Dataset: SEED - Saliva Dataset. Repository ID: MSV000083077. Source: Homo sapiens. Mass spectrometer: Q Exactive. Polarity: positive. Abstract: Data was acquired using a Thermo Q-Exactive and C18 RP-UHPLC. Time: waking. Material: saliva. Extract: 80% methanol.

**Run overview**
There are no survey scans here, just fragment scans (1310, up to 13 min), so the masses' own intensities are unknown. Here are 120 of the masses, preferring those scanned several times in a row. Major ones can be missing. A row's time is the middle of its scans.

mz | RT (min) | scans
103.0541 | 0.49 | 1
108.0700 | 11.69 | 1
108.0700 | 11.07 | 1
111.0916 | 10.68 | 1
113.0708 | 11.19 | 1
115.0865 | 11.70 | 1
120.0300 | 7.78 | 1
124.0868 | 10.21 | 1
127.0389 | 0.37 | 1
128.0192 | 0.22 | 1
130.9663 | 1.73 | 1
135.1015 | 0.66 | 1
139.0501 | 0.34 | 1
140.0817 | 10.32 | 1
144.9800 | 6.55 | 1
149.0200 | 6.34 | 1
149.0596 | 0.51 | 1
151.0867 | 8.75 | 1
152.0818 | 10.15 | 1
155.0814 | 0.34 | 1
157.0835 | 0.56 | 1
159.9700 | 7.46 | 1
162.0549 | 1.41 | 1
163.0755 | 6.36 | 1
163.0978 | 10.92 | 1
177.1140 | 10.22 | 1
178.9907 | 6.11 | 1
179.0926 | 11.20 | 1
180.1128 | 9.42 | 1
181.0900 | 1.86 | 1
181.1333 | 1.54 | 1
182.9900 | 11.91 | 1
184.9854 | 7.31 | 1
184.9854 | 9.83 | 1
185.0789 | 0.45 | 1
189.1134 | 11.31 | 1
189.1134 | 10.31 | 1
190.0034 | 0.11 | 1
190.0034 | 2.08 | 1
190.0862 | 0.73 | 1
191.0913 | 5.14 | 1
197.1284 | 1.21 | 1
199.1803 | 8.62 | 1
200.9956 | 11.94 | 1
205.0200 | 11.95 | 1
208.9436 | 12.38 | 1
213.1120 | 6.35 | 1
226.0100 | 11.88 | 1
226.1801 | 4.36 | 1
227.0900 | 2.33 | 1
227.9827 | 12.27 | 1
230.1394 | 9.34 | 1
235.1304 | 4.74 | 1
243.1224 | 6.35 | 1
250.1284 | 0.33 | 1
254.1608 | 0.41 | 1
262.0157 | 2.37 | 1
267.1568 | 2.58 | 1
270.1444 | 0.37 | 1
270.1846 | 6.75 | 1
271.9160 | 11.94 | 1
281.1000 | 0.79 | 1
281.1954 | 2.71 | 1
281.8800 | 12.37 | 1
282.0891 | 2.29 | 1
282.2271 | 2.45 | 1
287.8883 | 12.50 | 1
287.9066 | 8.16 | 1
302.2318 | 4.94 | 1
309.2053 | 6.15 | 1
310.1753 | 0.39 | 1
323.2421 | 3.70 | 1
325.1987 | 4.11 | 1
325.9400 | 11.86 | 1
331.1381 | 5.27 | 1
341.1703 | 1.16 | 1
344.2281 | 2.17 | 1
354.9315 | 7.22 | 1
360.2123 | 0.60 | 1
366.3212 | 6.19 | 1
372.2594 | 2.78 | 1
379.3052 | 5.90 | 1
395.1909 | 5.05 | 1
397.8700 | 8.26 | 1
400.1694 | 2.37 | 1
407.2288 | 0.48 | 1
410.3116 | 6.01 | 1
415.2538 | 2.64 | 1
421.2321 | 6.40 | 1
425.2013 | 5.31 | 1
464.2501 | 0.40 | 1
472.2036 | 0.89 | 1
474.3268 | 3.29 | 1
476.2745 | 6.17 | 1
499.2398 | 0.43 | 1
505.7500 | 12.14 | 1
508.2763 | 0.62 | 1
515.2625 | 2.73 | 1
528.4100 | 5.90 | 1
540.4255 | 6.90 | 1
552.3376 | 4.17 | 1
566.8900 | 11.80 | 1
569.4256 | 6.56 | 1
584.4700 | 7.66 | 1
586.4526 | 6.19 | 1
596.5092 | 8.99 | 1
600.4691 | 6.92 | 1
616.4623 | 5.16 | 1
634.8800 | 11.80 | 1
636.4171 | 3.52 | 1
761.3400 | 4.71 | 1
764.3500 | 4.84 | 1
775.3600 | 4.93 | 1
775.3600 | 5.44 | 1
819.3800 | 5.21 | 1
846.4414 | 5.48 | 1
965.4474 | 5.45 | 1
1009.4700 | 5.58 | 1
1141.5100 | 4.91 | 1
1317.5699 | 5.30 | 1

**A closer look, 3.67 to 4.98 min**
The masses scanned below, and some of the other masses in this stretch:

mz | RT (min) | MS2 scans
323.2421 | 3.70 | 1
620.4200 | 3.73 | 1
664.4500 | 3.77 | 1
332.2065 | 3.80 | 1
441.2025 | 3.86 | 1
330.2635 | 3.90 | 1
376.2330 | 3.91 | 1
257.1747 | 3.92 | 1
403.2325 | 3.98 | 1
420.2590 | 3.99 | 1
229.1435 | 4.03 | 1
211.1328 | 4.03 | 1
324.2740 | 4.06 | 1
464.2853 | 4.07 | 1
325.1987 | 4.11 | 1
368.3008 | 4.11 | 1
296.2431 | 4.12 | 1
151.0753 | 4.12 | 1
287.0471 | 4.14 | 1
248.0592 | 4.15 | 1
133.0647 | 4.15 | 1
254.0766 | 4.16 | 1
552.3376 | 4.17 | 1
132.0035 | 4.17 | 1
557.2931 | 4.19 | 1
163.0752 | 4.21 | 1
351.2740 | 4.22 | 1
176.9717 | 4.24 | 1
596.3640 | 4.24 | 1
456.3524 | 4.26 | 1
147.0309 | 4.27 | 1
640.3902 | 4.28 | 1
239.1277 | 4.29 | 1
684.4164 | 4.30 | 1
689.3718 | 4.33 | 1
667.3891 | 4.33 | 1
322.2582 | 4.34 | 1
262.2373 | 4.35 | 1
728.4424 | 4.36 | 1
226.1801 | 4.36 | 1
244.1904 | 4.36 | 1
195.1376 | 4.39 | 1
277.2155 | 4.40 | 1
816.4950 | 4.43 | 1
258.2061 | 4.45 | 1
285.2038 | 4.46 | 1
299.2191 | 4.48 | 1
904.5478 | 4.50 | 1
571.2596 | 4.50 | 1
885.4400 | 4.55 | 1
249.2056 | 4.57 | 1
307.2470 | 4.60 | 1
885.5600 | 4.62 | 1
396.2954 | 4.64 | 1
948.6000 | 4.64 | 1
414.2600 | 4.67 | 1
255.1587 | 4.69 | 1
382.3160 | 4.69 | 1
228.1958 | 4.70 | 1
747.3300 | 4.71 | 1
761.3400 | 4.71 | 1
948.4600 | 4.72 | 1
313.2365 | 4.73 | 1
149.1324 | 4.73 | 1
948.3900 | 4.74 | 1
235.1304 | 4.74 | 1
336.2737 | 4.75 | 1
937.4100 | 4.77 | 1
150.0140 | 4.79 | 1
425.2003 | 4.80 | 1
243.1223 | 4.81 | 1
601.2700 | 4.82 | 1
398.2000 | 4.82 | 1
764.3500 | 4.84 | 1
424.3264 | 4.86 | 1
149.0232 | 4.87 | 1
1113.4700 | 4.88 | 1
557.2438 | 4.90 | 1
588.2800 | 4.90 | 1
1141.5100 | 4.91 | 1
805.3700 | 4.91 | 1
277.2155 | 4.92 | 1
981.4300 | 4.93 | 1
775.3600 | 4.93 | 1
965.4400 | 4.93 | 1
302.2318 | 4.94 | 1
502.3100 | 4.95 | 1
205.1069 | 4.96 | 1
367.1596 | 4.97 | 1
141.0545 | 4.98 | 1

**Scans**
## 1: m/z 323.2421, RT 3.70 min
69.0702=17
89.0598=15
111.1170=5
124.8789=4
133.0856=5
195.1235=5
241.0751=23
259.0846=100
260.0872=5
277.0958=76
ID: Fragments with one fitting formula: 133.0856 C6H13O3+, 111.1170 C8H15+, 89.0598 C4H9O2+, 69.0702 C5H9+. Possible markers: 89.0598 (polyethylene glycol unit).

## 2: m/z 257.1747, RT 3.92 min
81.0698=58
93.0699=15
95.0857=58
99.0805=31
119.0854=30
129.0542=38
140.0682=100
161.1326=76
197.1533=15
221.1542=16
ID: Composition C14H25O4+; not identified further. Confidence 1.00.
Peaks:
  m/z 81.0698 C6H9+
  m/z 93.0699 C7H9+
  m/z 95.0857 C7H11+
  m/z 99.0805 C6H11O+
  m/z 119.0854 C9H11+
  m/z 129.0542 C6H9O3+
  m/z 161.1326 C12H17+
  m/z 197.1533 C12H21O2+
  m/z 221.1542 C14H21O2+

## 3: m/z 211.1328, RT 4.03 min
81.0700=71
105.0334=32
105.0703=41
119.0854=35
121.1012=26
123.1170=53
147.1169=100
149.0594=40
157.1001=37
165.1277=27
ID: Tentatively the lipid FA 12:2;O2 (C12H20O4, [M+H-H2O]+). Confidence 0.57.
Peaks:
  m/z 81.0700 C6H9+
  m/z 105.0334 C7H5O+
  m/z 105.0703 C8H9+
  m/z 119.0854 C9H11+
  m/z 121.1012 C9H13+
  m/z 123.1170 C9H15+
  m/z 147.1169 C11H15+
  m/z 149.0594 C9H9O2+
  m/z 165.1277 C11H17O+

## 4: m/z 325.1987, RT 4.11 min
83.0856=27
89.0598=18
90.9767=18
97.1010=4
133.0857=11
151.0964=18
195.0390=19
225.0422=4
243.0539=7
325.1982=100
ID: Fragments with one fitting formula: 133.0857 C6H13O3+, 97.1010 C7H13+, 89.0598 C4H9O2+, 83.0856 C6H11+. Possible markers: 133.0857 (polyethylene glycol unit), 89.0598 (polyethylene glycol unit).

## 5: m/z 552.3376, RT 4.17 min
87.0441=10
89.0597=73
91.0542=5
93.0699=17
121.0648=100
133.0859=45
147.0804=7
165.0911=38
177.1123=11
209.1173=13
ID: Likely OCCOCCOCCOCCOCCOCCOCCOCCOCCOCCOc1ccccc1 (C26H46O11, [M+NH4]+). Confidence 0.74. Class: Phenol ethers.
Peaks:
  m/z 87.0441 C4H7O2+
  m/z 89.0597 C4H9O2+
  m/z 91.0542 C7H7+
  m/z 93.0699 C7H9+
  m/z 121.0648 C8H9O+
  m/z 133.0859 C6H13O3+
  m/z 147.0804 C10H11O+
  m/z 165.0911 C10H13O2+
  m/z 177.1123 C8H17O4+
  m/z 209.1173 C12H17O3+
Chance of each structure for C26H46O11 [M+NH4]+:
  OCCOCCOCCOCCOCCOCCOCCOCCOCCOCCOc1ccccc1: 0.74
  something else: 0.26

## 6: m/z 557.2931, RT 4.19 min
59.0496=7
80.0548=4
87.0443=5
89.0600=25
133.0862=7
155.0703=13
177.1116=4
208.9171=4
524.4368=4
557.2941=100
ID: Comes out with scan 5, and the two masses fit one molecule, C26H46O11, as [M+NH4]+ there and [M+Na]+ here. Tentatively OCCOCCOCCOCCOCCOCCOCCOCCOCCOCCOc1ccccc1 (C26H46O11, [M+Na]+). Confidence 0.70. Class: Phenol ethers. This ion alone may not settle the call.
Peaks:
  m/z 59.0496 C3H7O+
  m/z 87.0443 C4H7O2+
  m/z 89.0600 C4H9O2+
  m/z 133.0862 C6H13O3+
  m/z 155.0703 C8H11O3+
  m/z 177.1116 C8H17O4+
  m/z 557.2941 C26H46NaO11+ precursor

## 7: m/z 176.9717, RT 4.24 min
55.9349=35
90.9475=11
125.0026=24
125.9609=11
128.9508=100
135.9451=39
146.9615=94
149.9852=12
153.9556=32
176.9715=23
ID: Likely inorganic or metal-containing ion. Confidence 0.80.

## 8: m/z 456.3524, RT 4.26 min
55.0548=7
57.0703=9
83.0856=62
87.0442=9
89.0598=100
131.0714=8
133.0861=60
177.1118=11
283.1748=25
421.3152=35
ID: Ion C22H50NO8+, likely [M+NH4]+ of C22H46O8; structure open. Confidence 0.99. Class: Organooxygen compounds.
Peaks:
  m/z 55.0548 C4H7+
  m/z 57.0703 C4H9+
  m/z 83.0856 C6H11+
  m/z 87.0442 C4H7O2+
  m/z 89.0598 C4H9O2+
  m/z 133.0861 C6H13O3+
  m/z 177.1118 C8H17O4+
  m/z 283.1748 C12H27O7+
  m/z 421.3152 C22H45O7+

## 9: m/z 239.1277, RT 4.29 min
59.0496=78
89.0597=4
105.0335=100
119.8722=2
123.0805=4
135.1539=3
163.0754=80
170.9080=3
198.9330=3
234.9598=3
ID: Ion C13H19O4+, likely [M+H]+ of C13H18O4; structure open. Confidence 0.98.
Peaks:
  m/z 59.0496 C3H7O+
  m/z 105.0335 C7H5O+
  m/z 163.0754 C10H11O2+
Chance of each structure for C13H18O4 [M+H]+:
  2-[2-(2-methoxyethoxy)ethoxy]-1-phenylethanone, COCCOCCOCC(=O)c1ccccc1: 0.14
  1-(2-hydroxypropoxy)propan-2-yl benzoate, CC(O)COCC(C)OC(=O)c1ccccc1: 0.09
  something else: 0.77

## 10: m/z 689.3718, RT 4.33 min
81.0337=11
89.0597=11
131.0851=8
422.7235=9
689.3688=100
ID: Tentatively OCCOCCOCCOCCOCCOCCOCCOCCOCCOCCOCCOCCOCCOc1ccccc1 (C32H58O14, [M+Na]+). Confidence 0.66. Class: Phenol ethers. This ion alone may not settle the call.
Peaks:
  m/z 81.0337 C5H5O+
  m/z 89.0597 C4H9O2+
  m/z 131.0851 C10H11+
  m/z 689.3688 C32H58NaO14+ precursor

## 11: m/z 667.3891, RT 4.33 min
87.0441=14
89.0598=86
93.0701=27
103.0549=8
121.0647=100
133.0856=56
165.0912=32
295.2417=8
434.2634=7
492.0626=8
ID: Comes out with scan 10, and the two masses fit one molecule, C32H58O14, as [M+Na]+ there and [M+H]+ here. Likely OCCOCCOCCOCCOCCOCCOCCOCCOCCOCCOCCOCCOCCOc1ccccc1 (C32H58O14, [M+H]+). Confidence 0.71. Class: Phenol ethers.
Peaks:
  m/z 87.0441 C4H7O2+
  m/z 89.0598 C4H9O2+
  m/z 93.0701 C7H9+
  m/z 103.0549 C8H7+
  m/z 121.0647 C8H9O+
  m/z 133.0856 C6H13O3+
  m/z 165.0912 C10H13O2+
  m/z 295.2417 C22H31+
Chance of each structure for C32H58O14 [M+H]+:
  OCCOCCOCCOCCOCCOCCOCCOCCOCCOCCOCCOCCOCCOc1ccccc1: 0.71
  something else: 0.29

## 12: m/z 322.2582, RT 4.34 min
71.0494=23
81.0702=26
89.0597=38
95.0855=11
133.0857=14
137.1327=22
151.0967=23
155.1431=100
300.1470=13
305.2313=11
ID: Ion C16H36NO5+, likely [M+NH4]+ of C16H32O5; structure open. Confidence 0.95. Class: Organooxygen compounds.
Peaks:
  m/z 71.0494 C4H7O+
  m/z 81.0702 C6H9+
  m/z 89.0597 C4H9O2+
  m/z 95.0855 C7H11+
  m/z 133.0857 C6H13O3+
  m/z 137.1327 C10H17+
  m/z 151.0967 C6H15O4+
  m/z 155.1431 C10H19O+
  m/z 305.2313 C16H33O5+
Chance of each structure for C16H32O5 [M+NH4]+:
  CCCCCCCC(=O)CCOCCOCCOCCO (in silico): 0.06
  CC(=O)CCCCCCCCOCCOCCOCCO (in silico): 0.04
  O=CCCCCCCCCCOCCOCCOCCO (in silico): 0.03
  something else: 0.87

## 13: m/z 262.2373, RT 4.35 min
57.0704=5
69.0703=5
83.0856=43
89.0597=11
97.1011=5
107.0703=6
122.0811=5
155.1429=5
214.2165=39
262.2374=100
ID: Composition C14H32NO3+; not identified further. Confidence 0.99. Class: Prenol lipids.
Peaks:
  m/z 57.0704 C4H9+
  m/z 69.0703 C5H9+
  m/z 83.0856 C6H11+
  m/z 97.1011 C7H13+
  m/z 107.0703 C4H11O3+
  m/z 214.2165 C13H28NO+
  m/z 262.2374 C14H32NO3+ precursor

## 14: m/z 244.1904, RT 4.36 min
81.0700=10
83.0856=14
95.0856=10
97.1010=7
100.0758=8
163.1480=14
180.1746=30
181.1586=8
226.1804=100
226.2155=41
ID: Ion C13H26NO3+, likely [M+H]+ of C13H25NO3; structure open. Confidence 0.96. Class: Fatty Acyls.
Peaks:
  m/z 81.0700 C6H9+
  m/z 83.0856 C6H11+
  m/z 95.0856 C7H11+
  m/z 97.1010 C7H13+
  m/z 100.0758 C5H10NO+
  m/z 163.1480 C12H19+
  m/z 180.1746 C12H22N+
  m/z 181.1586 C12H21O+
  m/z 226.1804 C13H24NO2+
Chance of each structure for C13H25NO3 [M+H]+:
  13-amino-13-oxotridecanoic acid, NC(=O)CCCCCCCCCCCC(=O)O (in silico): 0.21
  something else: 0.79

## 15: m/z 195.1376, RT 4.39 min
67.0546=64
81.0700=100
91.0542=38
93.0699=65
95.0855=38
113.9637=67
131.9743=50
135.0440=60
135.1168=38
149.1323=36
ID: Composition C12H19O2+; not identified further. Confidence 1.00.
Peaks:
  m/z 67.0546 C5H7+
  m/z 81.0700 C6H9+
  m/z 91.0542 C7H7+
  m/z 93.0699 C7H9+
  m/z 95.0855 C7H11+
  m/z 135.1168 C10H15+
  m/z 149.1323 C11H17+

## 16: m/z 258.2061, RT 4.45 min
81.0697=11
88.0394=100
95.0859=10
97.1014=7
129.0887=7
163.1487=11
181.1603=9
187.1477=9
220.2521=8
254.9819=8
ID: Ion C14H28NO3+, likely [M+H]+ of C14H27NO3; structure open. Confidence 0.75.
Peaks:
  m/z 81.0697 C6H9+
  m/z 88.0394 C3H6NO2+
  m/z 95.0859 C7H11+
  m/z 97.1014 C7H13+
  m/z 163.1487 C12H19+
  m/z 187.1477 C14H19+

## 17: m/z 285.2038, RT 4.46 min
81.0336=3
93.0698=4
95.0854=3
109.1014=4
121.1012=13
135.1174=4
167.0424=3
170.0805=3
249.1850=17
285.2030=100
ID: Fragments with one fitting formula: 81.0336 C5H5O+.

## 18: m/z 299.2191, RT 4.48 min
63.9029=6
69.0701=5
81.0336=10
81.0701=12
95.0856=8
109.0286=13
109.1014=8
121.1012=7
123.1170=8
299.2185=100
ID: Ion C15H32NaO4+, likely [M+Na]+ of C15H32O4; structure open. This ion alone may not settle the call. Confidence 0.82.
Peaks:
  m/z 69.0701 C5H9+
  m/z 81.0336 C5H5O+
  m/z 81.0701 C6H9+
  m/z 95.0856 C7H11+
  m/z 109.1014 C8H13+
  m/z 121.1012 C9H13+
  m/z 123.1170 C9H15+
  m/z 299.2185 C15H32NaO4+ precursor

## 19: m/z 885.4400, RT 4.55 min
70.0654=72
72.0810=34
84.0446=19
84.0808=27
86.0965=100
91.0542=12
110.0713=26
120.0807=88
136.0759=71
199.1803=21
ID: Fragments with one fitting formula: 136.0759 C8H10NO+, 120.0807 C8H10N+, 110.0713 C5H8N3+, 91.0542 C7H7+, 86.0965 C5H12N+, 84.0808 C5H10N+, 84.0446 C4H6NO+, 72.0810 C4H10N+, 70.0654 C4H8N+. Possible markers: 136.0759 (tyrosine immonium), 120.0807 (phenylalanine immonium), 110.0713 (histidine immonium).

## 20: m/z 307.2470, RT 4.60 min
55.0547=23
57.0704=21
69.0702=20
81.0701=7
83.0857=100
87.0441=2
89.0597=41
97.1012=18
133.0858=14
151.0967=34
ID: Ion C16H35O5+, likely [M+H]+ of C16H34O5; structure open. Confidence 0.92.
Peaks:
  m/z 55.0547 C4H7+
  m/z 57.0704 C4H9+
  m/z 69.0702 C5H9+
  m/z 81.0701 C6H9+
  m/z 83.0857 C6H11+
  m/z 89.0597 C4H9O2+
  m/z 97.1012 C7H13+
  m/z 133.0858 C6H13O3+
  m/z 151.0967 C6H15O4+
Chance of each structure for C16H34O5 [M+H]+:
  10-[2-[2-(2-hydroxyethoxy)ethoxy]ethoxy]decan-1-ol, OCCCCCCCCCCOCCOCCOCCO (in silico): 0.13
  something else: 0.87

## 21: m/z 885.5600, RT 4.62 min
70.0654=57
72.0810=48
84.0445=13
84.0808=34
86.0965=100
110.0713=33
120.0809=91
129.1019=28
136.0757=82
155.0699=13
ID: Fragments with one fitting formula: 136.0757 C8H10NO+, 120.0809 C8H10N+, 110.0713 C5H8N3+, 86.0965 C5H12N+, 84.0808 C5H10N+, 84.0445 C4H6NO+, 72.0810 C4H10N+, 70.0654 C4H8N+. Possible markers: 136.0757 (tyrosine immonium), 120.0809 (phenylalanine immonium), 110.0713 (histidine immonium).

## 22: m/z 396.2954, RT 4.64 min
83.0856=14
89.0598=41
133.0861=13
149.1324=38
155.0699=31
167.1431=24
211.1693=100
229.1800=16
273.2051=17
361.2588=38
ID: Ion C19H42NO7+, likely [M+NH4]+ of C19H38O7; structure open. Confidence 0.97.
Peaks:
  m/z 83.0856 C6H11+
  m/z 89.0598 C4H9O2+
  m/z 133.0861 C6H13O3+
  m/z 149.1324 C11H17+
  m/z 155.0699 C8H11O3+
  m/z 167.1431 C11H19O+
  m/z 211.1693 C13H23O2+
  m/z 361.2588 C19H37O6+
Chance of each structure for C19H38O7 [M+NH4]+:
  O=C(CCCCCCCCCCO)OCCOCCOCCOCCO (in silico): 0.12
  something else: 0.88

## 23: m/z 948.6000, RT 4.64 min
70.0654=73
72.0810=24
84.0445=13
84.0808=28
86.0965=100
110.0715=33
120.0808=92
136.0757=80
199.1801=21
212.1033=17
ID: Fragments with one fitting formula: 136.0757 C8H10NO+, 120.0808 C8H10N+, 110.0715 C5H8N3+, 86.0965 C5H12N+, 84.0808 C5H10N+, 84.0445 C4H6NO+, 72.0810 C4H10N+, 70.0654 C4H8N+. Possible markers: 136.0757 (tyrosine immonium), 120.0808 (phenylalanine immonium), 110.0715 (histidine immonium).

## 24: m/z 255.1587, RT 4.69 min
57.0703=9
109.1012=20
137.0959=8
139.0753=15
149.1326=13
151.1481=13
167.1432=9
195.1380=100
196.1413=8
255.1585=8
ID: Ion C14H23O4+, likely [M+H]+ of C14H22O4; structure open. Confidence 0.91.
Peaks:
  m/z 57.0703 C4H9+
  m/z 109.1012 C8H13+
  m/z 137.0959 C9H13O+
  m/z 139.0753 C8H11O2+
  m/z 149.1326 C11H17+
  m/z 151.1481 C11H19+
  m/z 167.1432 C11H19O+
  m/z 195.1380 C12H19O2+
  m/z 255.1585 C14H23O4+ precursor

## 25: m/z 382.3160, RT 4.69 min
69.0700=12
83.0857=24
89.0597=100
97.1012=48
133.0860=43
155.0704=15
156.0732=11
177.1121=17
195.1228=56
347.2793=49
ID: Ion C19H44NO6+, likely [M+NH4]+ of C19H40O6; structure open. Confidence 0.99.
Peaks:
  m/z 69.0700 C5H9+
  m/z 83.0857 C6H11+
  m/z 89.0597 C4H9O2+
  m/z 97.1012 C7H13+
  m/z 133.0860 C6H13O3+
  m/z 155.0704 C8H11O3+
  m/z 177.1121 C8H17O4+
  m/z 195.1228 C8H19O5+
  m/z 347.2793 C19H39O5+
Chance of each structure for C19H40O6 [M+NH4]+:
  CCCCCCCCCC(O)COCCOCCOCCOCCO: 0.13
  something else: 0.87

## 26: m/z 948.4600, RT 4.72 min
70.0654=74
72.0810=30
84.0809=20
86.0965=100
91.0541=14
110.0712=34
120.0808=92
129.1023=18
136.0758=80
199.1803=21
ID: Fragments with one fitting formula: 136.0758 C8H10NO+, 129.1023 C6H13N2O+, 120.0808 C8H10N+, 110.0712 C5H8N3+, 91.0541 C7H7+, 86.0965 C5H12N+, 84.0809 C5H10N+, 72.0810 C4H10N+, 70.0654 C4H8N+. Possible markers: 136.0758 (tyrosine immonium), 120.0808 (phenylalanine immonium), 110.0712 (histidine immonium).

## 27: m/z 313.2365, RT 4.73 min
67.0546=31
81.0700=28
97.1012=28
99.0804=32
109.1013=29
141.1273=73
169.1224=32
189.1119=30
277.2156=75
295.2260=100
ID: Composition C18H33O4+; not identified further. Confidence 1.00.
Peaks:
  m/z 67.0546 C5H7+
  m/z 81.0700 C6H9+
  m/z 97.1012 C7H13+
  m/z 99.0804 C6H11O+
  m/z 109.1013 C8H13+
  m/z 141.1273 C9H17O+
  m/z 169.1224 C10H17O2+
  m/z 189.1119 C9H17O4+
  m/z 277.2156 C18H29O2+
  m/z 295.2260 C18H31O3+

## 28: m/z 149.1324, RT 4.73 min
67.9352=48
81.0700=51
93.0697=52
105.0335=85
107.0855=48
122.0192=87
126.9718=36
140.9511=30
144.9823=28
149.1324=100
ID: Tentative composition C11H17+.

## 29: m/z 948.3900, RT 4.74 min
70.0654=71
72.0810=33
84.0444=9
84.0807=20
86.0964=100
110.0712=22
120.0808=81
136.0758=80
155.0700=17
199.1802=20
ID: Fragments with one fitting formula: 155.0700 C8H11O3+, 136.0758 C8H10NO+, 120.0808 C8H10N+, 110.0712 C5H8N3+, 86.0964 C5H12N+, 84.0807 C5H10N+, 84.0444 C4H6NO+, 72.0810 C4H10N+, 70.0654 C4H8N+. Possible markers: 136.0758 (tyrosine immonium), 120.0808 (phenylalanine immonium), 110.0712 (histidine immonium).

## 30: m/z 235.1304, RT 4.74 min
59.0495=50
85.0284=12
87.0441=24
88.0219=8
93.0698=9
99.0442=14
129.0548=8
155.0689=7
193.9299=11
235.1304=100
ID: Ion C12H20NaO3+, likely [M+Na]+ of C12H20O3; structure open. This ion alone may not settle the call. Confidence 0.74.
Peaks:
  m/z 59.0495 C3H7O+
  m/z 85.0284 C4H5O2+
  m/z 87.0441 C4H7O2+
  m/z 93.0698 C7H9+
  m/z 99.0442 C5H7O2+
  m/z 129.0548 C6H9O3+
  m/z 235.1304 C12H20NaO3+ precursor

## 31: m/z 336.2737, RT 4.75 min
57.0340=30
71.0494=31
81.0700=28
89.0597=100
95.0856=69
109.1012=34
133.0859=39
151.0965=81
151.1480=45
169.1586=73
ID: Ion C17H38NO5+, likely [M+NH4]+ of C17H34O5; structure open. Confidence 0.97.
Peaks:
  m/z 57.0340 C3H5O+
  m/z 71.0494 C4H7O+
  m/z 81.0700 C6H9+
  m/z 95.0856 C7H11+
  m/z 109.1012 C8H13+
  m/z 151.0965 C6H15O4+
  m/z 151.1480 C11H19+
  m/z 169.1586 C11H21O+

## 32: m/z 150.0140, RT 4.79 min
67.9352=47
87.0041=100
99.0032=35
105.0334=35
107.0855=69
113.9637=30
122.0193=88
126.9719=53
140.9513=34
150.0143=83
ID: Probably not a sample metabolite as such: magnesium adduct ion, MgC4H7O3Na+. Confidence 0.51.

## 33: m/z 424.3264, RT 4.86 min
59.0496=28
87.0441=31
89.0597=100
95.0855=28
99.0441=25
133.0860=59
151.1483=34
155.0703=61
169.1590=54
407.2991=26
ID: Ion C21H46NO7+, likely [M+NH4]+ of C21H42O7; structure open. Confidence 0.95.
Peaks:
  m/z 59.0496 C3H7O+
  m/z 87.0441 C4H7O2+
  m/z 89.0597 C4H9O2+
  m/z 95.0855 C7H11+
  m/z 99.0441 C5H7O2+
  m/z 133.0860 C6H13O3+
  m/z 151.1483 C11H19+
  m/z 155.0703 C8H11O3+
  m/z 169.1590 C11H21O+
  m/z 407.2991 C21H43O7+

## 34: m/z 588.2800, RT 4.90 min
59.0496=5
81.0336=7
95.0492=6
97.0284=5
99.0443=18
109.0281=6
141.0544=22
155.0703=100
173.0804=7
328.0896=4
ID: Formula candidates: C31H42NO10+ 0.70. If C31H42NO10+: fragments: 173.0804 C8H13O4+, 155.0703 C8H11O3+, 141.0544 C7H9O3+, 109.0281 C6H5O2+, 99.0443 C5H7O2+, 97.0284 C5H5O2+, 95.0492 C6H7O+, 81.0336 C5H5O+, 59.0496 C3H7O+.

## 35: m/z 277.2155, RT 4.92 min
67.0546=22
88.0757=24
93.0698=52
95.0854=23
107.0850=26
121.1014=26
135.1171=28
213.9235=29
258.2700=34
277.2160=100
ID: Fragments with one fitting formula: 135.1171 C10H15+, 121.1014 C9H13+, 107.0850 C8H11+, 95.0854 C7H11+, 93.0698 C7H9+, 67.0546 C5H7+.

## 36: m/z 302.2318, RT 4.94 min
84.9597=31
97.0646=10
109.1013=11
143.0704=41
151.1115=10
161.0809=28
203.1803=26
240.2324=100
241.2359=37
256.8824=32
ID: Fragments with one fitting formula: 161.0809 C7H13O4+, 143.0704 C7H11O3+, 109.1013 C8H13+, 97.0646 C6H9O+.

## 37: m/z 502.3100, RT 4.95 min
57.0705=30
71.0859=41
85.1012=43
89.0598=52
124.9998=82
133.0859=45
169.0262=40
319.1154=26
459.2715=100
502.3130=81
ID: Fragments with one fitting formula: 133.0859 C6H13O3+, 89.0598 C4H9O2+, 85.1012 C6H13+, 71.0859 C5H11+, 57.0705 C4H9+. Possible markers: 133.0859 (polyethylene glycol unit), 89.0598 (polyethylene glycol unit).

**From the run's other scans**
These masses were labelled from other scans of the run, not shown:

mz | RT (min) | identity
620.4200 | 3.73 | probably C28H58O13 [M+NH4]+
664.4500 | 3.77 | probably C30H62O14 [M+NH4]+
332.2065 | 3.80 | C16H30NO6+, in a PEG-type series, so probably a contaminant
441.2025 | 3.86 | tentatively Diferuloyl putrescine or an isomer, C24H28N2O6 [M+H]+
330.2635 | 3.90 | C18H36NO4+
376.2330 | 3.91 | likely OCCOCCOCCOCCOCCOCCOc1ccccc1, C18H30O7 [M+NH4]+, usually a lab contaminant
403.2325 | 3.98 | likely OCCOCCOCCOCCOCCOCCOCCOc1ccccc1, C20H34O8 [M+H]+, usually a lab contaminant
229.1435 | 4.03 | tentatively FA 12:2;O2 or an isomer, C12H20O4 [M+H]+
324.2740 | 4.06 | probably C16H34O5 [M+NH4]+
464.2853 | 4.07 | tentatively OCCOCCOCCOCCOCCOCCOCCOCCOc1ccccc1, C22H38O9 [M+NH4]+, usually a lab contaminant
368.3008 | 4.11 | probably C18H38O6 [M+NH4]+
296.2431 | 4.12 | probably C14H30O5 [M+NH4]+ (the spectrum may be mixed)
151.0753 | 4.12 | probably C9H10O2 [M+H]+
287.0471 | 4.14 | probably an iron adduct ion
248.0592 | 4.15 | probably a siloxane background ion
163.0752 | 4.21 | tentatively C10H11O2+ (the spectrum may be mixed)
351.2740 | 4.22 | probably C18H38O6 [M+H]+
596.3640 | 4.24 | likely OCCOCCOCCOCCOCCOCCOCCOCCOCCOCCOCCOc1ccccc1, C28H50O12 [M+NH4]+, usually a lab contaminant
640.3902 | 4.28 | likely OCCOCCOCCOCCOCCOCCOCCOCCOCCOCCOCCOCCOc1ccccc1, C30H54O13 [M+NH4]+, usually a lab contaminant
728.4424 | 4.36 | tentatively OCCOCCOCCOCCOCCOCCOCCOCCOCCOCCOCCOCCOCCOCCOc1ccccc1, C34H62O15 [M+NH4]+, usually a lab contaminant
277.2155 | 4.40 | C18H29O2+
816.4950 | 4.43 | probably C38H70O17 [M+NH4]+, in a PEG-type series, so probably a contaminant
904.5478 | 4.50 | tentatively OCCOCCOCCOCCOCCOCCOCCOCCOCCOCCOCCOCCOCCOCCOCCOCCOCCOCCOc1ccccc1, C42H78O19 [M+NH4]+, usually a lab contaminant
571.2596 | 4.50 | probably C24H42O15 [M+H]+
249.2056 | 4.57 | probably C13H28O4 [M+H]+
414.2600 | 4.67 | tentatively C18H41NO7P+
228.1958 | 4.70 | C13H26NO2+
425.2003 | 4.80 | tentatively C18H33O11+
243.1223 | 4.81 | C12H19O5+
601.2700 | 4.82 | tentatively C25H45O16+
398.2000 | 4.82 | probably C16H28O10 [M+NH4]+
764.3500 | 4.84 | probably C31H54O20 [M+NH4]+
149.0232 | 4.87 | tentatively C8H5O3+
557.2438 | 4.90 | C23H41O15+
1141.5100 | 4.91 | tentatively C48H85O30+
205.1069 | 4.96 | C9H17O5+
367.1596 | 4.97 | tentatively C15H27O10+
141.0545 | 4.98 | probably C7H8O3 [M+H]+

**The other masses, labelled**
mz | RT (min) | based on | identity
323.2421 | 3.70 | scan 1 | unassigned
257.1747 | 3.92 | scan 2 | C14H25O4+
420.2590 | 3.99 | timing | probably [M+NH4]+ of the molecule that gives 403.2325 (likely OCCOCCOCCOCCOCCOCCOCCOc1ccccc1), usually a lab contaminant
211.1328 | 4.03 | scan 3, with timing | probably [M+H-H2O]+ of the molecule that gives 229.1435 (tentatively FA 12:2;O2 or an isomer)
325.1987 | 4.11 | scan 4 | unassigned
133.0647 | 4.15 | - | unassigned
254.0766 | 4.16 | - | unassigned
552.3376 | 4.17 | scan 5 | likely OCCOCCOCCOCCOCCOCCOCCOCCOCCOCCOc1ccccc1, C26H46O11 [M+NH4]+, usually a lab contaminant
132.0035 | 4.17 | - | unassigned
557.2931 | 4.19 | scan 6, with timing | probably [M+Na]+ of the molecule that gives 552.3376 (likely OCCOCCOCCOCCOCCOCCOCCOCCOCCOCCOc1ccccc1), usually a lab contaminant
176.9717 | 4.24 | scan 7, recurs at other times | probably an inorganic or metal-containing ion (perhaps background, or a peak's tail)
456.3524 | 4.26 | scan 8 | probably C22H46O8 [M+NH4]+
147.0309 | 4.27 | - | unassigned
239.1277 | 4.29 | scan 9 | probably C13H18O4 [M+H]+
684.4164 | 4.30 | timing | probably [M+NH4]+ of the molecule that gives 667.3891 (C32H58O14), usually a lab contaminant
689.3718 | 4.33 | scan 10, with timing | probably [M+Na]+ of the molecule that gives 667.3891 (C32H58O14), usually a lab contaminant
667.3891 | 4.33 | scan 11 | likely OCCOCCOCCOCCOCCOCCOCCOCCOCCOCCOCCOCCOCCOc1ccccc1, C32H58O14 [M+H]+, usually a lab contaminant
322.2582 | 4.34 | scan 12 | probably C16H32O5 [M+NH4]+
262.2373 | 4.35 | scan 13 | C14H32NO3+
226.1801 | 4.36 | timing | probably [M+H-H2O]+ of the molecule that gives 244.1904 (C13H25NO3)
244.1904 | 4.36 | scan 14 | probably C13H25NO3 [M+H]+
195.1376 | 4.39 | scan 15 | C12H19O2+
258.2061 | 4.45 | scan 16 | probably C14H27NO3 [M+H]+
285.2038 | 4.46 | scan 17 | unassigned
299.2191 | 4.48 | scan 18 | probably C15H32O4 [M+Na]+
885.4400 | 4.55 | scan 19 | unassigned
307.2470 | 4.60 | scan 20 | probably C16H34O5 [M+H]+
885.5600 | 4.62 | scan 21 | unassigned
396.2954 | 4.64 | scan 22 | probably C19H38O7 [M+NH4]+
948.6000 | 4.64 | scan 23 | unassigned
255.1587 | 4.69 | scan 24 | probably C14H22O4 [M+H]+
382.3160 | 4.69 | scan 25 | probably C19H40O6 [M+NH4]+
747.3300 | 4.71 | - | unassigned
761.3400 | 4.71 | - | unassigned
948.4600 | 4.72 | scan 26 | unassigned
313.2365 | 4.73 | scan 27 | C18H33O4+
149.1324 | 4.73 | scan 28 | tentatively C11H17+
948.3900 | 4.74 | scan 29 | unassigned
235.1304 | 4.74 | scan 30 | probably C12H20O3 [M+Na]+
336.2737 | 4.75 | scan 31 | probably C17H34O5 [M+NH4]+
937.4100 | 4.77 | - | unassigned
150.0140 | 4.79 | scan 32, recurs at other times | probably a magnesium adduct ion (perhaps background, or a peak's tail)
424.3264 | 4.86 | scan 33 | probably C21H42O7 [M+NH4]+
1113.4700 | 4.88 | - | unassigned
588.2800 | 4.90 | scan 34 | unassigned
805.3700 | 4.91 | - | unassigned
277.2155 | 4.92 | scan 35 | unassigned
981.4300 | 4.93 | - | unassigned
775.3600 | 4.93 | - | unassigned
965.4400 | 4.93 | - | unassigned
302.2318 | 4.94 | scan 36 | unassigned
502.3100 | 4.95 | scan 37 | unassigned

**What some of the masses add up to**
- At 3.98 min, 2 masses probably come from one molecule, likely OCCOCCOCCOCCOCCOCCOCCOc1ccccc1 (C20H34O8), usually a lab contaminant: 403.2325 [M+H]+ and 420.2590 [M+NH4]+.
- At 4.03 min, 2 masses probably come from one molecule, tentatively FA 12:2;O2 or an isomer (C12H20O4): 229.1435 [M+H]+ and 211.1328 [M+H-H2O]+.
- At 4.17 min, 2 masses probably come from one molecule, likely OCCOCCOCCOCCOCCOCCOCCOCCOCCOCCOc1ccccc1 (C26H46O11), usually a lab contaminant: 552.3376 [M+NH4]+ and 557.2931 [M+Na]+.
- At 4.33 min, 3 masses probably come from one molecule, likely OCCOCCOCCOCCOCCOCCOCCOCCOCCOCCOCCOCCOCCOc1ccccc1 (C32H58O14), usually a lab contaminant: 667.3891 [M+H]+, 689.3718 [M+Na]+ and 684.4164 [M+NH4]+.
- At 4.36 min, 2 masses probably come from one molecule, C13H25NO3: 244.1904 [M+H]+ and 226.1801 [M+H-H2O]+.